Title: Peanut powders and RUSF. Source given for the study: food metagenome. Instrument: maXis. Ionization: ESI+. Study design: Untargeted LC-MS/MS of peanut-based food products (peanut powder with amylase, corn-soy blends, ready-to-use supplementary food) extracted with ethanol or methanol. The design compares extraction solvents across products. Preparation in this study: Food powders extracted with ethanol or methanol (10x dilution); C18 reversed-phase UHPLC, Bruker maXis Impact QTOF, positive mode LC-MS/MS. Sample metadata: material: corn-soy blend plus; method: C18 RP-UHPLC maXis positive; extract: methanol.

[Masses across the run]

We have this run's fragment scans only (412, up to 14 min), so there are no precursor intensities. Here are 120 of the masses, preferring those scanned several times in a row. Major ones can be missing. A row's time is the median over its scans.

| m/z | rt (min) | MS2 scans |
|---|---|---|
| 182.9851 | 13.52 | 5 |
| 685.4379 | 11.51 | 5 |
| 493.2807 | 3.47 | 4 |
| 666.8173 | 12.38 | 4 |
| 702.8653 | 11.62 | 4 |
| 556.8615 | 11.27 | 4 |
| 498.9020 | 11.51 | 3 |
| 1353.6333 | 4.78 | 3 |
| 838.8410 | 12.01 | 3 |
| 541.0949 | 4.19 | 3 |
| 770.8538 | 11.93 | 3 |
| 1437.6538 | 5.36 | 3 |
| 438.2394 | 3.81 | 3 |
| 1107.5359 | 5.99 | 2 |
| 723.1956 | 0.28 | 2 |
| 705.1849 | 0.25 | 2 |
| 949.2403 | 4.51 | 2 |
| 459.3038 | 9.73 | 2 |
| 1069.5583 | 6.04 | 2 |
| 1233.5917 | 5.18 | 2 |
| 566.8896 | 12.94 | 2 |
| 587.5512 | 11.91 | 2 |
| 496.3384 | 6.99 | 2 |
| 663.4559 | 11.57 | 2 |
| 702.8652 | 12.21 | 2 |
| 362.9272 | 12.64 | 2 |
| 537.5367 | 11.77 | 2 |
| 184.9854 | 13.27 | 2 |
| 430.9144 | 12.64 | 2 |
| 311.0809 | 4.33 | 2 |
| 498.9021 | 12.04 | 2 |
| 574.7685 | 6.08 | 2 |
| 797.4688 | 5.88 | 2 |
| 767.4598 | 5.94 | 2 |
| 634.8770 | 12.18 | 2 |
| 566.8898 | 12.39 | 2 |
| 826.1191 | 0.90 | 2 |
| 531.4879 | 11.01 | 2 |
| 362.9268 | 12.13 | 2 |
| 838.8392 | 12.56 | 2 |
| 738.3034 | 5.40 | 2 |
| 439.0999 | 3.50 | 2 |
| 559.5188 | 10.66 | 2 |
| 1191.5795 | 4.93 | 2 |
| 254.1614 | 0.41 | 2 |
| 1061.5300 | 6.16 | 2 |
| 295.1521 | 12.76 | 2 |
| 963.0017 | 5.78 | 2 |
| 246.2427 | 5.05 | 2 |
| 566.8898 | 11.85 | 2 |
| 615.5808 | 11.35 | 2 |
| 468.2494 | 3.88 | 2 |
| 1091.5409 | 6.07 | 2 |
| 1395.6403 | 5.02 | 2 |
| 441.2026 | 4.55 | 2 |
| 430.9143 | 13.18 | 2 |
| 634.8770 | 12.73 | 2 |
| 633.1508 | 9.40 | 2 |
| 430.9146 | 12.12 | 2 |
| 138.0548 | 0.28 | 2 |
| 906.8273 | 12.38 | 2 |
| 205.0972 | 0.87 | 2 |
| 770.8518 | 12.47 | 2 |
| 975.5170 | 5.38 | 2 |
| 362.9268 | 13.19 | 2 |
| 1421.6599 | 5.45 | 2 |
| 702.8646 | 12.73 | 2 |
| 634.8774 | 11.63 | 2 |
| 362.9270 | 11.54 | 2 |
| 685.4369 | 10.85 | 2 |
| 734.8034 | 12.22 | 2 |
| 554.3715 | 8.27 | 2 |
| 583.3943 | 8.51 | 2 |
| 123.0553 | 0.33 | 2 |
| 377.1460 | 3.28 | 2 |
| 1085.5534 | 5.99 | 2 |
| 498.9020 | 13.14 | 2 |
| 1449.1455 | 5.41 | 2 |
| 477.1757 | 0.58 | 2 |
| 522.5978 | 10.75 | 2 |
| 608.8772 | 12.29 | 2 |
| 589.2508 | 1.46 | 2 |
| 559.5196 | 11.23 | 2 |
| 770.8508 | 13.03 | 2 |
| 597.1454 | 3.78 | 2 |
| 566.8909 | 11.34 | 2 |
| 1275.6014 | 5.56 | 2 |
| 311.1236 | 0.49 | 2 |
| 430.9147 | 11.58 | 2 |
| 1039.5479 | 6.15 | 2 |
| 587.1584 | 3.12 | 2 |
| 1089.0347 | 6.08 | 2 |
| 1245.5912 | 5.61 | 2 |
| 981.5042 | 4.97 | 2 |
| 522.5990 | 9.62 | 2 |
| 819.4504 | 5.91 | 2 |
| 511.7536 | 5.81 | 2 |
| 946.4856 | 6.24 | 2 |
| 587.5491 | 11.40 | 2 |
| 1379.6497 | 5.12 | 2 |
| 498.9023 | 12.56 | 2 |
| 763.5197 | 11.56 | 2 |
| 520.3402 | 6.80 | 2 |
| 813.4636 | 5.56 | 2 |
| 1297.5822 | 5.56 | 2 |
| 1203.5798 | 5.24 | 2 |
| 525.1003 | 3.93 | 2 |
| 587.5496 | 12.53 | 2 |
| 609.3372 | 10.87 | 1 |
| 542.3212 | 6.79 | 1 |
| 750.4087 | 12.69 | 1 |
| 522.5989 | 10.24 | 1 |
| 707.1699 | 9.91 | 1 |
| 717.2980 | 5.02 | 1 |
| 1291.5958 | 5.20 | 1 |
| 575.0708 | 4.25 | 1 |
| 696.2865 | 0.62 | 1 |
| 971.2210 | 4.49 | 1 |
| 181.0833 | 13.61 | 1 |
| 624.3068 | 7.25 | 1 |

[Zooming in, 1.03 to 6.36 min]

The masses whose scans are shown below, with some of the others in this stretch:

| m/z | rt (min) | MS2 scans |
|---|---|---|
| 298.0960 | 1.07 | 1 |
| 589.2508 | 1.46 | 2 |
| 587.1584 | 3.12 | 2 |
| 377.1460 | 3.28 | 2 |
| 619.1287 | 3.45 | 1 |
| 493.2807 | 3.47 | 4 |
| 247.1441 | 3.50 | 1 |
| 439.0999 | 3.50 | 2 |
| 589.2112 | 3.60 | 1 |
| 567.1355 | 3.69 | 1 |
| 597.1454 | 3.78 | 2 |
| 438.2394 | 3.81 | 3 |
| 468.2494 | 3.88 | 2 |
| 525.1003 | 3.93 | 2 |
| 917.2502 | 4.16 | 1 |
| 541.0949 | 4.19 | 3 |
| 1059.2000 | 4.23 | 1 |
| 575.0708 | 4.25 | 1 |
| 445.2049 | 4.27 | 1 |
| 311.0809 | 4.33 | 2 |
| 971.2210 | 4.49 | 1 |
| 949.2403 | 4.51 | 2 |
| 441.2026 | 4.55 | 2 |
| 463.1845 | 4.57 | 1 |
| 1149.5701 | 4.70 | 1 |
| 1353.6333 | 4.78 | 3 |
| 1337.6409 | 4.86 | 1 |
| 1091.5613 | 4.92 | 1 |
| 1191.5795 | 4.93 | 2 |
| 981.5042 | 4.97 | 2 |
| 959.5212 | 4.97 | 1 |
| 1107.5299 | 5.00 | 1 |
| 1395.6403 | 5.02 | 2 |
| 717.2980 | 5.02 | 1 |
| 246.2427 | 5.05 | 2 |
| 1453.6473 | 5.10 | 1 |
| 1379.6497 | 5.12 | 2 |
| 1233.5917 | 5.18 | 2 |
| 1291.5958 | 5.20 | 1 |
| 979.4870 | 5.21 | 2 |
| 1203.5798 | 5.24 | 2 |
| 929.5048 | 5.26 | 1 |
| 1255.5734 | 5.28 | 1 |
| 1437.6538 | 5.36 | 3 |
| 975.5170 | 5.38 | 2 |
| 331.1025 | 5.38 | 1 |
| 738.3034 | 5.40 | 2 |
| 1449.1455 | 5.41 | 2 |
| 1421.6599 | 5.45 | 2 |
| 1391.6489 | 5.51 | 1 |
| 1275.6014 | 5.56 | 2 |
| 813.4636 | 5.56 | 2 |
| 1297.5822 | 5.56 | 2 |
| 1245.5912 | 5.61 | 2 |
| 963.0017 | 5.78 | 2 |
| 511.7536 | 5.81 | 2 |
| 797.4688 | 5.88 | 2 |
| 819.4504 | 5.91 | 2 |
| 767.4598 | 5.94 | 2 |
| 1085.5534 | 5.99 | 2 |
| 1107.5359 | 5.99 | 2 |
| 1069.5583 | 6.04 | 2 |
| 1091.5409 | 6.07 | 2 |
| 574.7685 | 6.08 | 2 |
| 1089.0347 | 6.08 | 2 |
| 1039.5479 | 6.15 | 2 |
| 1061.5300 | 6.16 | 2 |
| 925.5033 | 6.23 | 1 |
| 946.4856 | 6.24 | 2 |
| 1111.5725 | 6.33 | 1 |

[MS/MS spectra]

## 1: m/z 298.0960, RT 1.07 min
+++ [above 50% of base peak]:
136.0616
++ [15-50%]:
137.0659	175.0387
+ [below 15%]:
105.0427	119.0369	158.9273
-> [M+H]+ of C11H15N5O3S, probably 5'-methylthioadenosine, CSCC1OC(n2cnc3c(N)ncnc32)C(O)C1O. Confidence 0.72.
Possible structures for C11H15N5O3S [M+H]+ (probability): 5'-methylthioadenosine, CSCC1OC(n2cnc3c(N)ncnc32)C(O)C1O (72%); not listed (28%)
Fragment ions: 136.0616 = C5H6N5+ protonated adenine

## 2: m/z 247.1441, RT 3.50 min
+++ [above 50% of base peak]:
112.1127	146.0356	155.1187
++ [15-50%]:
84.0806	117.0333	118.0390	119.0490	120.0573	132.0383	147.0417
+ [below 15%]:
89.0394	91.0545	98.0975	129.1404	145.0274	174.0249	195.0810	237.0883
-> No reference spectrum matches. No formula scored well. Small ions: 91.0545 C7H7+, 84.0806 C5H10N+.

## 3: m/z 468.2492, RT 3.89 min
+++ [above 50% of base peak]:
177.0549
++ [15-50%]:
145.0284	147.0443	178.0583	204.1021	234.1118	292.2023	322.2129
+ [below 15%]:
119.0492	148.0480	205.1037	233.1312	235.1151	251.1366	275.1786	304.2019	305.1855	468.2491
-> [M+H]+ of C26H33N3O5; a weak lead is COc1cc(C=CC(=O)NCCCCN(CCCN)C(=O)C=Cc2ccc(O)cc2)ccc1O or something close to it. Confidence 0.53.
Possible structures for C26H33N3O5 [M+H]+ (probability): COc1cc(C=CC(=O)NCCCCN(CCCN)C(=O)C=Cc2ccc(O)cc2)ccc1O (12%); COc1cc(C=CC(=O)NCCCCNCCCNC(=O)C=Cc2ccc(O)cc2)ccc1O (11%); COc1cc(C=CC(=O)N(CCCCN)CCCNC(=O)C=Cc2ccc(O)cc2)ccc1O (10%); COc1cc(C=CC(=O)NCCCNCCCCNC(=O)C=Cc2ccc(O)cc2)ccc1O (5%); not listed (62%)
Fragment ions: 468.2491 = C26H34N3O5+ (precursor); 322.2129 = C17H28N3O3+; 305.1855 = C17H25N2O3+; 304.2019 = C17H26N3O2+; 292.2023 = C16H26N3O2+; 275.1786 = C21H23+; 234.1118 = C13H16NO3+; 204.1021 = C12H14NO2+; 177.0549 = C10H9O3+; 147.0443 = C9H7O2+; 145.0284 = C9H5O2+; 119.0492 = C8H7O+

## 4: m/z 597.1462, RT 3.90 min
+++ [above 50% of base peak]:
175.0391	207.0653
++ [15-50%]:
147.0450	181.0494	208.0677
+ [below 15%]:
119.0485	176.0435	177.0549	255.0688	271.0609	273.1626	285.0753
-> Tentative composition C26H29O16+. Confidence 0.79.
Fragment ions: 271.0609 = C15H11O5+; 207.0653 = C11H11O4+; 181.0494 = C9H9O4+; 177.0549 = C10H9O3+; 175.0391 = C10H7O3+; 147.0450 = C9H7O2+; 119.0485 = C8H7O+

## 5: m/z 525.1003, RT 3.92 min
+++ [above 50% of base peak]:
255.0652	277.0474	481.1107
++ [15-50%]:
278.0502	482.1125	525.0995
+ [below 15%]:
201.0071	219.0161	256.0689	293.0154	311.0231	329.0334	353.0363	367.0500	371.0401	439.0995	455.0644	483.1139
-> [M+Na]+ of C24H22O12; probably Malonyldaidzin, O=C(O)CC(=O)OCC1OC(Oc2ccc3c(=O)c(-c4ccc(O)cc4)coc3c2)C(O)C(O)C1O or a near isomer. Confidence 0.82.
Possible structures for C24H22O12 [M+Na]+ (probability): Malonyldaidzin, O=C(O)CC(=O)OCC1OC(Oc2ccc3c(=O)c(-c4ccc(O)cc4)coc3c2)C(O)C(O)C1O (43%); O=C(O)CC(=O)OCC1OC(Oc2cc(O)c3c(=O)c(-c4ccccc4)coc3c2)C(O)C(O)C1O (7%); not listed (50%)
Fragment ions: 525.0995 = C24H22NaO12+ (precursor); 481.1107 = C23H22NaO10+ loss of CO2; 439.0995 = C21H20NaO9+ loss of C3H2O3; 311.0231 = C7H12NaO12+; 277.0474 = C15H10NaO4+; 255.0652 = C15H11O4+

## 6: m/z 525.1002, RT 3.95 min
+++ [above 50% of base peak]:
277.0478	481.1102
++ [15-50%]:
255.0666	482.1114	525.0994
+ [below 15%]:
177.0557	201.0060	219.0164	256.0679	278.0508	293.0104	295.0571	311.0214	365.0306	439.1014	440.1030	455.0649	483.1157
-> [M+Na]+ of C24H22O12; probably Malonyldaidzin, O=C(O)CC(=O)OCC1OC(Oc2ccc3c(=O)c(-c4ccc(O)cc4)coc3c2)C(O)C(O)C1O or a near isomer. Confidence 0.83.
Possible structures for C24H22O12 [M+Na]+ (probability): Malonyldaidzin, O=C(O)CC(=O)OCC1OC(Oc2ccc3c(=O)c(-c4ccc(O)cc4)coc3c2)C(O)C(O)C1O (43%); O=C(O)CC(=O)OCC1OC(Oc2cc(O)c3c(=O)c(-c4ccccc4)coc3c2)C(O)C(O)C1O (7%); not listed (50%)
Fragment ions: 525.0994 = C24H22NaO12+ (precursor); 481.1102 = C23H22NaO10+ loss of CO2; 277.0478 = C15H10NaO4+

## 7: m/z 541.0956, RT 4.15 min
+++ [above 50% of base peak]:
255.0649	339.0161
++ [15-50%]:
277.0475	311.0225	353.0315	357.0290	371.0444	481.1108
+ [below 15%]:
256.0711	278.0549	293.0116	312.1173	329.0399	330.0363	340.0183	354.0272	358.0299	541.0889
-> Tentative composition C24H22NaO13+. Confidence 0.52.
Fragment ions: 339.0161 = C8H12NaO13+; 311.0225 = C7H12NaO12+; 293.0116 = C7H10NaO11+; 277.0475 = C15H10NaO4+; 255.0649 = C15H11O4+

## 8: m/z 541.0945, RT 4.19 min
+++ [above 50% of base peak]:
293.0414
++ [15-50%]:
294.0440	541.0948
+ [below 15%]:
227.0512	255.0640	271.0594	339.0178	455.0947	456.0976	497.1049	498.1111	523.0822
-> [M+Na]+ of C24H22O13; probably Malonylgenistin, O=C(O)CC(=O)OCC1OC(Oc2cc(O)c3c(=O)c(-c4ccc(O)cc4)coc3c2)C(O)C(O)C1O or a near isomer. Confidence 0.75.
Possible structures for C24H22O13 [M+Na]+ (probability): Malonylgenistin, O=C(O)CC(=O)OCC1OC(Oc2cc(O)c3c(=O)c(-c4ccc(O)cc4)coc3c2)C(O)C(O)C1O (23%); O=C(O)CC(=O)OCC1OC(Oc2cc(O)c3c(=O)cc(-c4ccc(O)cc4)oc3c2)C(O)C(O)C1O (16%); not listed (61%)
Fragment ions: 541.0948 = C24H22NaO13+ (precursor); 497.1049 = C23H22NaO11+ loss of CO2; 455.0947 = C21H20NaO10+ loss of C3H2O3; 339.0178 = C8H12NaO13+; 293.0414 = C15H10NaO5+; 271.0594 = C15H11O5+

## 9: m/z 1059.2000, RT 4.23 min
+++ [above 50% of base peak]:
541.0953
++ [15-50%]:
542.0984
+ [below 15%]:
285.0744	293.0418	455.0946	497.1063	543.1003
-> Appears at about the same time as scan 8, and the two masses fit one molecule, C24H22O13, as [M+Na]+ there and [2M+Na]+ here. So this ion is probably C48H44NaO26+.

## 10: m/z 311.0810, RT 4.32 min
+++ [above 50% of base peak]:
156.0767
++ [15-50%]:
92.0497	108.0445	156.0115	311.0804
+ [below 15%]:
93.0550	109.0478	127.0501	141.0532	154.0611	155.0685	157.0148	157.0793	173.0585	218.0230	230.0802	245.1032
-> [M+H]+ of C12H14N4O4S, probably Sulfadimethoxine, COc1cc(NS(=O)(=O)c2ccc(N)cc2)nc(OC)n1. Confidence 0.79. Likely class: Benzene and substituted derivatives.
Possible structures for C12H14N4O4S [M+H]+ (probability): Sulfadimethoxine, COc1cc(NS(=O)(=O)c2ccc(N)cc2)nc(OC)n1 (79%); sulphamoprine, COc1cc(OC)nc(NS(=O)(=O)c2ccc(N)cc2)n1 (9%); Sulfadoxine, COc1ncnc(NS(=O)(=O)c2ccc(N)cc2)c1OC (5%); not listed (7%)
Fragment ions: 311.0804 = C12H15N4O4S+ (precursor); 245.1032 = C12H13N4O2+ loss of H2O2S; 218.0230 = C6H8N3O4S+ (*S(=O)(=O)Nc1cc(OC)nc(OC)n1); 156.0767 = C6H10N3O2+ (*Nc1cc(OC)nc(OC)n1); 156.0115 = C6H6NO2S+ (*S(=O)(=O)c1ccc(N)cc1); 154.0611 = C6H8N3O2+ (*Nc1cc(OC)nc(OC)n1); 108.0445 = C6H6NO+; 92.0497 = C6H6N+ (*c1ccc(N)cc1)

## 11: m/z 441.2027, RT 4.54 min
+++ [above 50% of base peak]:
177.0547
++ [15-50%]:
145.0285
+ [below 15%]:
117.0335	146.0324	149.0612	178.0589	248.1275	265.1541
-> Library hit: Diferuloyl putrescine; C24H28N2O6; [M+H]+; COc1cc(C=CC(=O)NCCCCNC(=O)C=Cc2ccc(O)c(OC)c2)ccc1O.
Fragment ions: 265.1541 = C14H21N2O3+ (*NCCCCNC(=O)C=Cc1ccc(O)c(OC)c1); 248.1275 = C14H18NO3+ (*CCCCNC(=O)C=Cc1ccc(O)c(OC)c1); 177.0547 = C10H9O3+ feruloyl acylium; 145.0285 = C9H5O2+; 117.0335 = C8H5O+

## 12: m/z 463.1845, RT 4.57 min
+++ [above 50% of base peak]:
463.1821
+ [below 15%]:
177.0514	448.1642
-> Comes out with scan 11, and together they fit one molecule, C24H28N2O6, as [M+H]+ there and [M+Na]+ here. That would make the ion C24H28N2NaO6+.

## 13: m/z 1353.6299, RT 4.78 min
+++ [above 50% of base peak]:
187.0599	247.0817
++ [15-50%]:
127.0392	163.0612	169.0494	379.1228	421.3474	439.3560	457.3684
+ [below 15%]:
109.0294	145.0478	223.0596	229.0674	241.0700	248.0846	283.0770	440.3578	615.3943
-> Tentative composition C63H101O31+. Confidence 0.89.
Fragment ions: 457.3684 = C30H49O3+; 439.3560 = C30H47O2+; 421.3474 = C30H45O+; 379.1228 = C15H23O11+; 247.0817 = C10H15O7+; 241.0700 = C11H13O6+; 223.0596 = C11H11O5+; 187.0599 = C8H11O5+; 169.0494 = C8H9O4+; 127.0392 = C6H7O3+; 109.0294 = C6H5O2+

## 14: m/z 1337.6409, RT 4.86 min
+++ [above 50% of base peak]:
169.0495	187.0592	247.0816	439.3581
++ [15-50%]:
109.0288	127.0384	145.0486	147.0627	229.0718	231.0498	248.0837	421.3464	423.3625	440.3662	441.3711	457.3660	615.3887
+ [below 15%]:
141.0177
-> Ion C63H101O30+, likely [M+H]+ of C63H100O30; structure open. Confidence 0.85.
Fragment ions: 440.3662 = C30H48O2+•; 439.3581 = C30H47O2+; 423.3625 = C30H47O+; 421.3464 = C30H45O+; 247.0816 = C10H15O7+; 231.0498 = C9H11O7+; 187.0592 = C8H11O5+; 169.0495 = C8H9O4+; 145.0486 = C6H9O4+; 141.0177 = C6H5O4+; 127.0384 = C6H7O3+; 109.0288 = C6H5O2+

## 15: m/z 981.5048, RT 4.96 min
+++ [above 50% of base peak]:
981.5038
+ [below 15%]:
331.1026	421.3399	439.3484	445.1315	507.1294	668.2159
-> Tentative composition C48H78NaO19+. Confidence 0.61.
Possible structures for C48H78O19 [M+Na]+ (probability): CC1OC(OC2C(OC3C(OC4CCC5(C)C(CCC6(C)C5CC=C5C7CC(C)(CO)CC(O)C7(C)CCC56C)C4(C)CO)OC(C(=O)O)C(O)C3O)OC(CO)C(O)C2O)C(O)C(O)C1O (22%); soyasaponin A3, CC1OC(OC2C(OC3C(OC4CCC5(C)C(CCC6(C)C5CC=C5C7CC(C)(C)C(O)C(O)C7(C)CCC56C)C4(C)CO)OC(C(=O)O)C(O)C3O)OC(CO)C(O)C2O)C(O)C(O)C1O (6%); not listed (72%)
Fragment ions: 981.5038 = C48H78NaO19+ (precursor); 507.1294 = C27H23O10+; 445.1315 = C17H26NaO12+; 331.1026 = C14H19O9+

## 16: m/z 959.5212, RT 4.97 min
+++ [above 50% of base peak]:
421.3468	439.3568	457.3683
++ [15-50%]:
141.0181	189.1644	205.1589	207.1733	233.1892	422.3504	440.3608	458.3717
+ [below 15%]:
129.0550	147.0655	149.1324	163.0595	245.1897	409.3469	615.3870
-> [M+H]+ of C48H78O19; a weak lead is CC1OC(OC2C(OC3C(OC4CCC5(C)C(CCC6(C)C5CC=C5C7CC(C)(CO)CC(O)C7(C)CCC56C)C4(C)CO)OC(C(=O)O)C(O)C3O)OC(CO)C(O)C2O)C(O)C(O)C1O or something close to it. Confidence 0.53.
Possible structures for C48H78O19 [M+H]+ (probability): CC1OC(OC2C(OC3C(OC4CCC5(C)C(CCC6(C)C5CC=C5C7CC(C)(CO)CC(O)C7(C)CCC56C)C4(C)CO)OC(C(=O)O)C(O)C3O)OC(CO)C(O)C2O)C(O)C(O)C1O (26%); soyasaponin A3, CC1OC(OC2C(OC3C(OC4CCC5(C)C(CCC6(C)C5CC=C5C7CC(C)(C)C(O)C(O)C7(C)CCC56C)C4(C)CO)OC(C(=O)O)C(O)C3O)OC(CO)C(O)C2O)C(O)C(O)C1O (11%); CC1OC(OC2C(OC3C(OC4CCC5(C)C(CCC6(C)C5CC=C5C7CC(C)(CO)C(C)C(O)C7(C)CCC56C)C4CO)OC(C(=O)O)C(O)C3O)OC(CO)C(O)C2O)C(O)C(O)C1O (5%); not listed (58%)
Fragment ions: 457.3683 = C30H49O3+; 439.3568 = C30H47O2+; 421.3468 = C30H45O+; 409.3469 = C29H45O+; 245.1897 = C17H25O+; 233.1892 = C16H25O+; 205.1589 = C14H21O+; 189.1644 = C14H21+; 163.0595 = C6H11O5+; 149.1324 = C11H17+; 147.0655 = C6H11O4+; 141.0181 = C6H5O4+; 129.0550 = C6H9O3+

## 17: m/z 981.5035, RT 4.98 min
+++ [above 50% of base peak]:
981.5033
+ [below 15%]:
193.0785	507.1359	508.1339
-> Appears at about the same time as scan 16, and the two masses fit one molecule, C48H78O19, as [M+H]+ there and [M+Na]+ here. [M+Na]+ of C48H78O19; a weak lead is CC1OC(OC2C(OC3C(OC4CCC5(C)C(CCC6(C)C5CC=C5C7CC(C)(CO)CC(O)C7(C)CCC56C)C4(C)CO)OC(C(=O)O)C(O)C3O)OC(CO)C(O)C2O)C(O)C(O)C1O or something close to it. Confidence 0.51.
Possible structures for C48H78O19 [M+Na]+ (probability): CC1OC(OC2C(OC3C(OC4CCC5(C)C(CCC6(C)C5CC=C5C7CC(C)(CO)CC(O)C7(C)CCC56C)C4(C)CO)OC(C(=O)O)C(O)C3O)OC(CO)C(O)C2O)C(O)C(O)C1O (36%); soyasaponin A3, CC1OC(OC2C(OC3C(OC4CCC5(C)C(CCC6(C)C5CC=C5C7CC(C)(C)C(O)C(O)C7(C)CCC56C)C4(C)CO)OC(C(=O)O)C(O)C3O)OC(CO)C(O)C2O)C(O)C(O)C1O (30%); CC1OC(OC2C(OC3C(OC4CCC5(C)C(CCC6(C)C5CC=C5C7CC(C)(CO)CCC7(C)C(O)CC56C)C4(C)CO)OC(C(=O)O)C(O)C3O)OC(CO)C(O)C2O)C(O)C(O)C1O (4%); not listed (30%)

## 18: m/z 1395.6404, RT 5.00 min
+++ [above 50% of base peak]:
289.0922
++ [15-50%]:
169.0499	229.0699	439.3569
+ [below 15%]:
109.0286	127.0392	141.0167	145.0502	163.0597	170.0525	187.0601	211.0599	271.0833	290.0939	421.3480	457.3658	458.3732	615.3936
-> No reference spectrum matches. No formula scored well. Small ions: 169.0499 C8H9O4+, 127.0392 C6H7O3+, 109.0286 C6H5O2+.

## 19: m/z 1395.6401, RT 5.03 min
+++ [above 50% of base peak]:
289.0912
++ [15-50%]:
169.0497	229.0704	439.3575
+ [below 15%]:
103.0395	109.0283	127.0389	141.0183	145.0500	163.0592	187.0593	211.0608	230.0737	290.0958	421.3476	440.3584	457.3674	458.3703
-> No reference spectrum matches. No formula scored well. Small ions: 169.0497 C8H9O4+, 127.0389 C6H7O3+, 109.0283 C6H5O2+.

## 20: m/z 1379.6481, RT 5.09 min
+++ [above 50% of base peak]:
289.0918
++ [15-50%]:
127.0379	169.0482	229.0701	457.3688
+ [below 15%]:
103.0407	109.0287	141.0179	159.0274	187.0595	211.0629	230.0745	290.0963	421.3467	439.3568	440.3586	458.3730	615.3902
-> Tentative composition C65H103O31+. Confidence 0.69.
Fragment ions: 457.3688 = C30H49O3+; 439.3568 = C30H47O2+; 421.3467 = C30H45O+; 289.0918 = C12H17O8+; 229.0701 = C10H13O6+; 187.0595 = C8H11O5+; 141.0179 = C6H5O4+; 109.0287 = C6H5O2+

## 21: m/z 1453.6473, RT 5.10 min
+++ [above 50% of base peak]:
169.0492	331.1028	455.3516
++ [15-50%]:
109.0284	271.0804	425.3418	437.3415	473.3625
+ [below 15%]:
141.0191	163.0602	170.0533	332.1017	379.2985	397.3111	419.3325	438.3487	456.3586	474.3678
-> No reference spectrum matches. No formula scored well. Small ions: 163.0602 C6H11O5+, 109.0284 C6H5O2+.

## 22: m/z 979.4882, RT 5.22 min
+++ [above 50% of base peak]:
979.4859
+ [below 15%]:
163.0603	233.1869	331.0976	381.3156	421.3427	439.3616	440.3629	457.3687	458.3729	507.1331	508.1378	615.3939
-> Tentative composition C48H76NaO19+. A better scan would help confirm this. Confidence 0.77.
Fragment ions: 979.4859 = C48H76NaO19+ (precursor); 615.3939 = C29H59O13+; 457.3687 = C30H49O3+; 381.3156 = C27H41O+; 331.0976 = C21H15O4+; 233.1869 = C14H26NaO+; 163.0603 = C6H11O5+

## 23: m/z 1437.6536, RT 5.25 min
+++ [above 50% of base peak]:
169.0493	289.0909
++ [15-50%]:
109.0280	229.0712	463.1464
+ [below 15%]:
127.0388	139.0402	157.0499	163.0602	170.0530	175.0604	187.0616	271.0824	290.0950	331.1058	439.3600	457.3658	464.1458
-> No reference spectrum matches. No formula scored well. Small ions: 163.0602 C6H11O5+, 157.0499 C7H9O4+, 127.0388 C6H7O3+, 109.0280 C6H5O2+.

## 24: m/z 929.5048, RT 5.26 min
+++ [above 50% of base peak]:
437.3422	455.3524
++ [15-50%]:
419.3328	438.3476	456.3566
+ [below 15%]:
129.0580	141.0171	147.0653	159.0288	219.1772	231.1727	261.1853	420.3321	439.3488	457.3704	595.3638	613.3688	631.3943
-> Tentative composition C47H75O18+. The selected precursor is its M+2 isotope peak. Confidence 0.59.

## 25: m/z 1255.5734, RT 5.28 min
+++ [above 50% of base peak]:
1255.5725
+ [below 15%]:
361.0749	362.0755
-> Ion C59H92NaO27+, likely [M+Na]+ of C59H92O27; structure open. This ion alone may not settle the call. Confidence 0.86.
Fragment ions: 1255.5725 = C59H92NaO27+ (precursor); 362.0755 = C19H15NaO6+•; 361.0749 = C12H18NaO11+

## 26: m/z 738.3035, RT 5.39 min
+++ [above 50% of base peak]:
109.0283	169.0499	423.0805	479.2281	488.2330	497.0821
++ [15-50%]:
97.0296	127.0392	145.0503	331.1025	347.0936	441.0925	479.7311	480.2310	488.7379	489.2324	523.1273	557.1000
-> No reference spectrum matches. No formula scored well. Small ions: 169.0499 C8H9O4+, 127.0392 C6H7O3+, 109.0283 C6H5O2+.

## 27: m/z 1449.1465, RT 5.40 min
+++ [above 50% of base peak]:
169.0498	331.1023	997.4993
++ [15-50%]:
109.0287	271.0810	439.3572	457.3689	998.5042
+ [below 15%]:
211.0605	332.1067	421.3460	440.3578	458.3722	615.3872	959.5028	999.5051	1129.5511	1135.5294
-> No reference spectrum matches. No formula scored well. Small ions: 169.0498 C8H9O4+, 109.0287 C6H5O2+.

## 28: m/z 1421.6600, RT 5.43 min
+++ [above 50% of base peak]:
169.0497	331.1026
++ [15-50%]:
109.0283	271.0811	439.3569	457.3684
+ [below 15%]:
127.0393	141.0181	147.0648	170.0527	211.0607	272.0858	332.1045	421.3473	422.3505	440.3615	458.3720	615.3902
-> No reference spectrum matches. No formula scored well. Small ions: 169.0497 C8H9O4+, 127.0393 C6H7O3+, 109.0283 C6H5O2+.

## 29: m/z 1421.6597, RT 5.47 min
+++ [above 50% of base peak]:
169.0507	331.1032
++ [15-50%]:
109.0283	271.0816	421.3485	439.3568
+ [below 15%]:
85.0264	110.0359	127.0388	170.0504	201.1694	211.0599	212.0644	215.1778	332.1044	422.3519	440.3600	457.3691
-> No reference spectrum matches. No formula scored well. Small ions: 169.0507 C9H5N4+, 127.0388 C6H7O3+, 109.0283 C6H5O2+.

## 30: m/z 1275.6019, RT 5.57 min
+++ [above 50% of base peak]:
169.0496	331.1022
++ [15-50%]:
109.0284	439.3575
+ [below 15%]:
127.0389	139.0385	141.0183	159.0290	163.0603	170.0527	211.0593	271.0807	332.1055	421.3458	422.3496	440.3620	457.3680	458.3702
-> [M+H]+ of C61H94O28; probably Soyasaponin Af, CC(=O)OCC1OC(OC2C(O)COC(OC3C(O)C(C)(C)CC4C5=CCC6C7(C)CCC(OC8OC(C(=O)O)C(O)C(O)C8OC8OC(CO)C(O)C(O)C8O)C(C)(CO)C7CCC6(C)C5(C)CCC43C)C2O)C(OC(C)=O)C(OC(C)=O)C1OC(C)=O or a near isomer. Confidence 0.78. Likely class: Organooxygen compounds.
Fragment ions: 457.3680 = C30H49O3+; 439.3575 = C30H47O2+; 421.3458 = C30H45O+; 331.1022 = C14H19O9+; 271.0807 = C12H15O7+; 211.0593 = C10H11O5+; 169.0496 = C8H9O4+; 163.0603 = C6H11O5+; 141.0183 = C6H5O4+; 127.0389 = C6H7O3+; 109.0284 = C6H5O2+

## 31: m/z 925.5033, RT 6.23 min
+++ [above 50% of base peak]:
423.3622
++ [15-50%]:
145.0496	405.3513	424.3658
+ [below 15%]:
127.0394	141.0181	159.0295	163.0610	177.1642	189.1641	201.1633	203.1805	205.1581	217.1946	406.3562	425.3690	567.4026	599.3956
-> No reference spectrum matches. No formula scored well. Small ions: 163.0610 C7H7N4O+, 145.0496 C6H9O4+, 141.0181 C6H5O4+, 127.0394 C6H7O3+.

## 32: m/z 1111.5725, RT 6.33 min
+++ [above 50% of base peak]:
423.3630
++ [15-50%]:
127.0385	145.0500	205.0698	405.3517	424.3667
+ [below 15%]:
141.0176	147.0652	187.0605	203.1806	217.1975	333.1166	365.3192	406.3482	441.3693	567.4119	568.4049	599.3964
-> Tentative composition C56H87O22+. Confidence 0.56.
Fragment ions: 423.3630 = C30H47O+; 405.3517 = C30H45+; 365.3192 = C27H41+; 205.0698 = C8H13O6+; 187.0605 = C8H11O5+; 147.0652 = C6H11O4+; 145.0500 = C6H9O4+; 141.0176 = C6H5O4+; 127.0385 = C6H7O3+

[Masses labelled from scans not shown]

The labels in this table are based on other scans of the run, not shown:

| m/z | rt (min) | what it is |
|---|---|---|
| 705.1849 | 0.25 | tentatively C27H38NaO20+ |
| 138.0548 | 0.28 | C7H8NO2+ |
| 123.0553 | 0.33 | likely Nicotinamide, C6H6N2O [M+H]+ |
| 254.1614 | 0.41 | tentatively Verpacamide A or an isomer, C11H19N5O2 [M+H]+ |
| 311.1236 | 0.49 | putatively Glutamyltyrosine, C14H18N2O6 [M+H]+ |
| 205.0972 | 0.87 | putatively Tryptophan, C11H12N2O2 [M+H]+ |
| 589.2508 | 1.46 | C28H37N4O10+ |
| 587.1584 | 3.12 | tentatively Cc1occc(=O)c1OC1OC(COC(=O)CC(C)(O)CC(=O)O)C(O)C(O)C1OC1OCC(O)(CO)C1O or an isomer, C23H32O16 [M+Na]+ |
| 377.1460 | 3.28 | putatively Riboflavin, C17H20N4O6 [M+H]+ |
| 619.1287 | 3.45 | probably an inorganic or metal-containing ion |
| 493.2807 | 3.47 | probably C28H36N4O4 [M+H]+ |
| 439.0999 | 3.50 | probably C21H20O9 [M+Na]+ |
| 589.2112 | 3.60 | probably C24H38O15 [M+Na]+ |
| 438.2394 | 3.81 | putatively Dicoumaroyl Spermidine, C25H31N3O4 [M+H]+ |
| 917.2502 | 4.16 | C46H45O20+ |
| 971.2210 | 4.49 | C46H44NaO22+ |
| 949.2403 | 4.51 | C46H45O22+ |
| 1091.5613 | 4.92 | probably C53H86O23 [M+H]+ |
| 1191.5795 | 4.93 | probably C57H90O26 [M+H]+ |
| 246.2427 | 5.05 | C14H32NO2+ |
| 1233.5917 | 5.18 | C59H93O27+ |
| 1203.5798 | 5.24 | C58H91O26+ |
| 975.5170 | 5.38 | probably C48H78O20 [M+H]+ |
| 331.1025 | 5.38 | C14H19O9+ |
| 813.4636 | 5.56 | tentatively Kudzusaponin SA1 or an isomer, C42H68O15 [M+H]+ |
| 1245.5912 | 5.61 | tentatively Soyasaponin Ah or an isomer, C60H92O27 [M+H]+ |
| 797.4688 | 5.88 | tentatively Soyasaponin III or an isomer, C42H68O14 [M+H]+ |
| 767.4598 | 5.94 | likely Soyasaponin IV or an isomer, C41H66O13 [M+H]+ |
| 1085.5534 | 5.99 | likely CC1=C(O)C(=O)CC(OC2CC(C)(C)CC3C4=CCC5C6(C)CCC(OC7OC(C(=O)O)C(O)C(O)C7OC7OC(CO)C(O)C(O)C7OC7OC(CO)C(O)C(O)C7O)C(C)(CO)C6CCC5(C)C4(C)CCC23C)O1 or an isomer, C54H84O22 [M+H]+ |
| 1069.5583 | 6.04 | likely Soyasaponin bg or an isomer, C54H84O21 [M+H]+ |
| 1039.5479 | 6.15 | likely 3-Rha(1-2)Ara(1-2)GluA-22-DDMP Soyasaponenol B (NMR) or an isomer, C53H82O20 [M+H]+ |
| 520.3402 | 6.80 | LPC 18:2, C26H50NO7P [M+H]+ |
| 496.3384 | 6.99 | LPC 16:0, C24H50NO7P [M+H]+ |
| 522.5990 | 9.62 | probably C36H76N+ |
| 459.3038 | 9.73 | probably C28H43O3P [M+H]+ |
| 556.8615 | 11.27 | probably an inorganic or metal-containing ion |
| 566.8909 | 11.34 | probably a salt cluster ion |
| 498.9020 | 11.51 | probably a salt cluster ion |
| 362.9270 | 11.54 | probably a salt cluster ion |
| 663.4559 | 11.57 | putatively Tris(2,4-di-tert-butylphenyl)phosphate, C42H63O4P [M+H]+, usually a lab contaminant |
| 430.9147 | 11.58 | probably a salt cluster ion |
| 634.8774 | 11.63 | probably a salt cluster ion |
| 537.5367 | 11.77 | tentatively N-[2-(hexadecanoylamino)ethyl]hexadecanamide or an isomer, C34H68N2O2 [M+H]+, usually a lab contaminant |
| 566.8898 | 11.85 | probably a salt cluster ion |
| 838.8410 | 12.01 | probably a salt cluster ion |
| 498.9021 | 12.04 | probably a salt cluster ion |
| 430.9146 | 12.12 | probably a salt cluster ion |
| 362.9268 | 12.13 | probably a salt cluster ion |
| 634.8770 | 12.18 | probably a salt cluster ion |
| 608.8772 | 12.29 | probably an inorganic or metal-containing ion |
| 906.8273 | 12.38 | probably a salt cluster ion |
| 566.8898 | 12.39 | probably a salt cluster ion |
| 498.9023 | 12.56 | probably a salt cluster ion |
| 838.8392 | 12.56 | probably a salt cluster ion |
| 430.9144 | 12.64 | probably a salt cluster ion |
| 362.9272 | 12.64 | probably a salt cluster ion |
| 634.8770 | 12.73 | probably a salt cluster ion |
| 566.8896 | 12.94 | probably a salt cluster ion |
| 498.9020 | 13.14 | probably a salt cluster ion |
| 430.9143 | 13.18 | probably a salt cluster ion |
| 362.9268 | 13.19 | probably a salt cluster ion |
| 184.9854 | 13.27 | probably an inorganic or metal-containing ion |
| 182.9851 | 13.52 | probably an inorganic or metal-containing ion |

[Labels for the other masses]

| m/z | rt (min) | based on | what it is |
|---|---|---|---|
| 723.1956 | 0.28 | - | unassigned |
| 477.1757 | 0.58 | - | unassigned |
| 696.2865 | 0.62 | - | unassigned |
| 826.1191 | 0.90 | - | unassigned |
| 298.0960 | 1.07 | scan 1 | likely 5'-methylthioadenosine, C11H15N5O3S [M+H]+ |
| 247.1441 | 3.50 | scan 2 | unassigned |
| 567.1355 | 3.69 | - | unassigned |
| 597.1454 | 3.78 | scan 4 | tentatively C26H29O16+ |
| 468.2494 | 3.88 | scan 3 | tentatively COc1cc(C=CC(=O)NCCCCN(CCCN)C(=O)C=Cc2ccc(O)cc2)ccc1O or an isomer, C26H33N3O5 [M+H]+ |
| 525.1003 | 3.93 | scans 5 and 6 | likely Malonyldaidzin or an isomer, C24H22O12 [M+Na]+ |
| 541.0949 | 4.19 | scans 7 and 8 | likely Malonylgenistin or an isomer, C24H22O13 [M+Na]+ |
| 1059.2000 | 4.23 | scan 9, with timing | probably [2M+Na]+ of the molecule that gives 541.0949 (likely Malonylgenistin or an isomer) |
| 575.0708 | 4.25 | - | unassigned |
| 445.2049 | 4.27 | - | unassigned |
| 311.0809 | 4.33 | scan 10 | likely Sulfadimethoxine, C12H14N4O4S [M+H]+, often an added standard |
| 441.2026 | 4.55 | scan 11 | putatively Diferuloyl putrescine, C24H28N2O6 [M+H]+ |
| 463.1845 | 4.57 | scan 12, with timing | probably [M+Na]+ of the molecule that gives 441.2026 (putatively Diferuloyl putrescine) |
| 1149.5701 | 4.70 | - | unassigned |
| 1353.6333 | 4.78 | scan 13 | tentatively C63H101O31+ |
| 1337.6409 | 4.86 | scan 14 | probably C63H100O30 [M+H]+ |
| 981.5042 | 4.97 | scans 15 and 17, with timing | probably [M+Na]+ of the molecule that gives 959.5212 (C48H78O19) |
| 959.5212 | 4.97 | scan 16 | tentatively CC1OC(OC2C(OC3C(OC4CCC5(C)C(CCC6(C)C5CC=C5C7CC(C)(CO)CC(O)C7(C)CCC56C)C4(C)CO)OC(C(=O)O)C(O)C3O)OC(CO)C(O)C2O)C(O)C(O)C1O or an isomer, C48H78O19 [M+H]+ |
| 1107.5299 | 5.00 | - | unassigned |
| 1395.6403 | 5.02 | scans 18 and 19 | unassigned |
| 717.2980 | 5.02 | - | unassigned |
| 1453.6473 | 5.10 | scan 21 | unassigned |
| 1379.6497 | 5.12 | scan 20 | tentatively C65H103O31+ |
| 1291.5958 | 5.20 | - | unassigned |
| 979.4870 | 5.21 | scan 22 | tentatively C48H76NaO19+ |
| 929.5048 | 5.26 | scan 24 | perhaps an isotope peak of C47H75O18+ |
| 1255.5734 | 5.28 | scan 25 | probably C59H92O27 [M+Na]+ |
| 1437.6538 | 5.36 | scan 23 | unassigned |
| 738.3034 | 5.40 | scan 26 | unassigned |
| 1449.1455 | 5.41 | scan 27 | unassigned |
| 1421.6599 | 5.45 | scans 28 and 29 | unassigned |
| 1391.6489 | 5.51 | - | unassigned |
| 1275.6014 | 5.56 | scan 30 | likely Soyasaponin Af or an isomer, C61H94O28 [M+H]+ |
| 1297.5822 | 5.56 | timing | probably [M+Na]+ of the molecule that gives 1275.6014 (likely Soyasaponin Af or an isomer) |
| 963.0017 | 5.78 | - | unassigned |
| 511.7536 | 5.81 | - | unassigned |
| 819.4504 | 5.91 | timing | probably [M+Na]+ of the molecule that gives 797.4688 (tentatively Soyasaponin III or an isomer) |
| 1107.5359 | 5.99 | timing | probably [M+Na]+ of the molecule that gives 1085.5534 (C54H84O22) |
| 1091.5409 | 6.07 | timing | probably [M+Na]+ of the molecule that gives 1069.5583 (likely Soyasaponin bg or an isomer) |
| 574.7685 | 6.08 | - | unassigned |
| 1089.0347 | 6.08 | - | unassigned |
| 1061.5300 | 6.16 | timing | probably [M+Na]+ of the molecule that gives 1039.5479 (C53H82O20) |
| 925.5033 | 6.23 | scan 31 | unassigned |
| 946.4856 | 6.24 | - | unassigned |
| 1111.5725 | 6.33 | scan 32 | tentatively C56H87O22+ |
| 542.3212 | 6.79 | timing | probably [M+Na]+ of the molecule that gives 520.3402 (LPC 18:2) |
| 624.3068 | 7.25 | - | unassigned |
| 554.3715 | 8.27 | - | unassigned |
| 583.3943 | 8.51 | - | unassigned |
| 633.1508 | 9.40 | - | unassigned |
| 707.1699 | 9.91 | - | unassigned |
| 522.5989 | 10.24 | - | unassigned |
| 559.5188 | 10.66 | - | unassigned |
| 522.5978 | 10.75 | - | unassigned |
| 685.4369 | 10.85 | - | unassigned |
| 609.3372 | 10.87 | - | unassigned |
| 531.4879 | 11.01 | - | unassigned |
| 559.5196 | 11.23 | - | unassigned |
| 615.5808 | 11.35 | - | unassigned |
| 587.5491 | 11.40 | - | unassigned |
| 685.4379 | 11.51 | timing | probably [M+Na]+ of the molecule that gives 663.4559 (putatively Tris(2,4-di-tert-butylphenyl)phosphate), usually a lab contaminant |
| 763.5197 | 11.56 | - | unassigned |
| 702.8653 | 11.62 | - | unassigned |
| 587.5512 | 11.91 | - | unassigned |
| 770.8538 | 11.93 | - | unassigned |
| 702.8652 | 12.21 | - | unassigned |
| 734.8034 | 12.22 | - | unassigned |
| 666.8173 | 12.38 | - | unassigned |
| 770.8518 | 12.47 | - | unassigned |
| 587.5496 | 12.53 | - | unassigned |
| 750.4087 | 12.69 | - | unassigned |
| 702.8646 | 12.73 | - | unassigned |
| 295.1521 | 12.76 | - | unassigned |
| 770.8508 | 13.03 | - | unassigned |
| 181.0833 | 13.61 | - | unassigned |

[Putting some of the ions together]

- At 4.19 min, 2 masses probably come from one molecule, likely Malonylgenistin or an isomer (C24H22O13): 541.0949 [M+Na]+ and 1059.2000 [2M+Na]+.
- At 4.55 min, 2 masses probably come from one molecule, putatively Diferuloyl putrescine (C24H28N2O6): 441.2026 [M+H]+ and 463.1845 [M+Na]+.
- At 4.97 min, 2 masses probably come from one molecule, tentatively CC1OC(OC2C(OC3C(OC4CCC5(C)C(CCC6(C)C5CC=C5C7CC(C)(CO)CC(O)C7(C)CCC56C)C4(C)CO)OC(C(=O)O)C(O)C3O)OC(CO)C(O)C2O)C(O)C(O)C1O or an isomer (C48H78O19): 959.5212 [M+H]+ and 981.5042 [M+Na]+.
- At 5.56 min, 2 masses probably come from one molecule, likely Soyasaponin Af or an isomer (C61H94O28): 1275.6014 [M+H]+ and 1297.5822 [M+Na]+.
- At 5.88 min, 2 masses probably come from one molecule, tentatively Soyasaponin III or an isomer (C42H68O14): 797.4688 [M+H]+ and 819.4504 [M+Na]+.
- At 5.99 min, 2 masses probably come from one molecule, likely CC1=C(O)C(=O)CC(OC2CC(C)(C)CC3C4=CCC5C6(C)CCC(OC7OC(C(=O)O)C(O)C(O)C7OC7OC(CO)C(O)C(O)C7OC7OC(CO)C(O)C(O)C7O)C(C)(CO)C6CCC5(C)C4(C)CCC23C)O1 or an isomer (C54H84O22): 1085.5534 [M+H]+ and 1107.5359 [M+Na]+.
- At 6.04 min, 2 masses probably come from one molecule, likely Soyasaponin bg or an isomer (C54H84O21): 1069.5583 [M+H]+ and 1091.5409 [M+Na]+.
- At 6.15 min, 2 masses probably come from one molecule, likely 3-Rha(1-2)Ara(1-2)GluA-22-DDMP Soyasaponenol B (NMR) or an isomer (C53H82O20): 1039.5479 [M+H]+ and 1061.5300 [M+Na]+.
- At 6.80 min, 2 masses probably come from one molecule, LPC 18:2 (C26H50NO7P): 520.3402 [M+H]+ and 542.3212 [M+Na]+.
- At 11.57 min, 2 masses probably come from one molecule, putatively Tris(2,4-di-tert-butylphenyl)phosphate (C42H63O4P), usually a lab contaminant: 663.4559 [M+H]+ and 685.4379 [M+Na]+.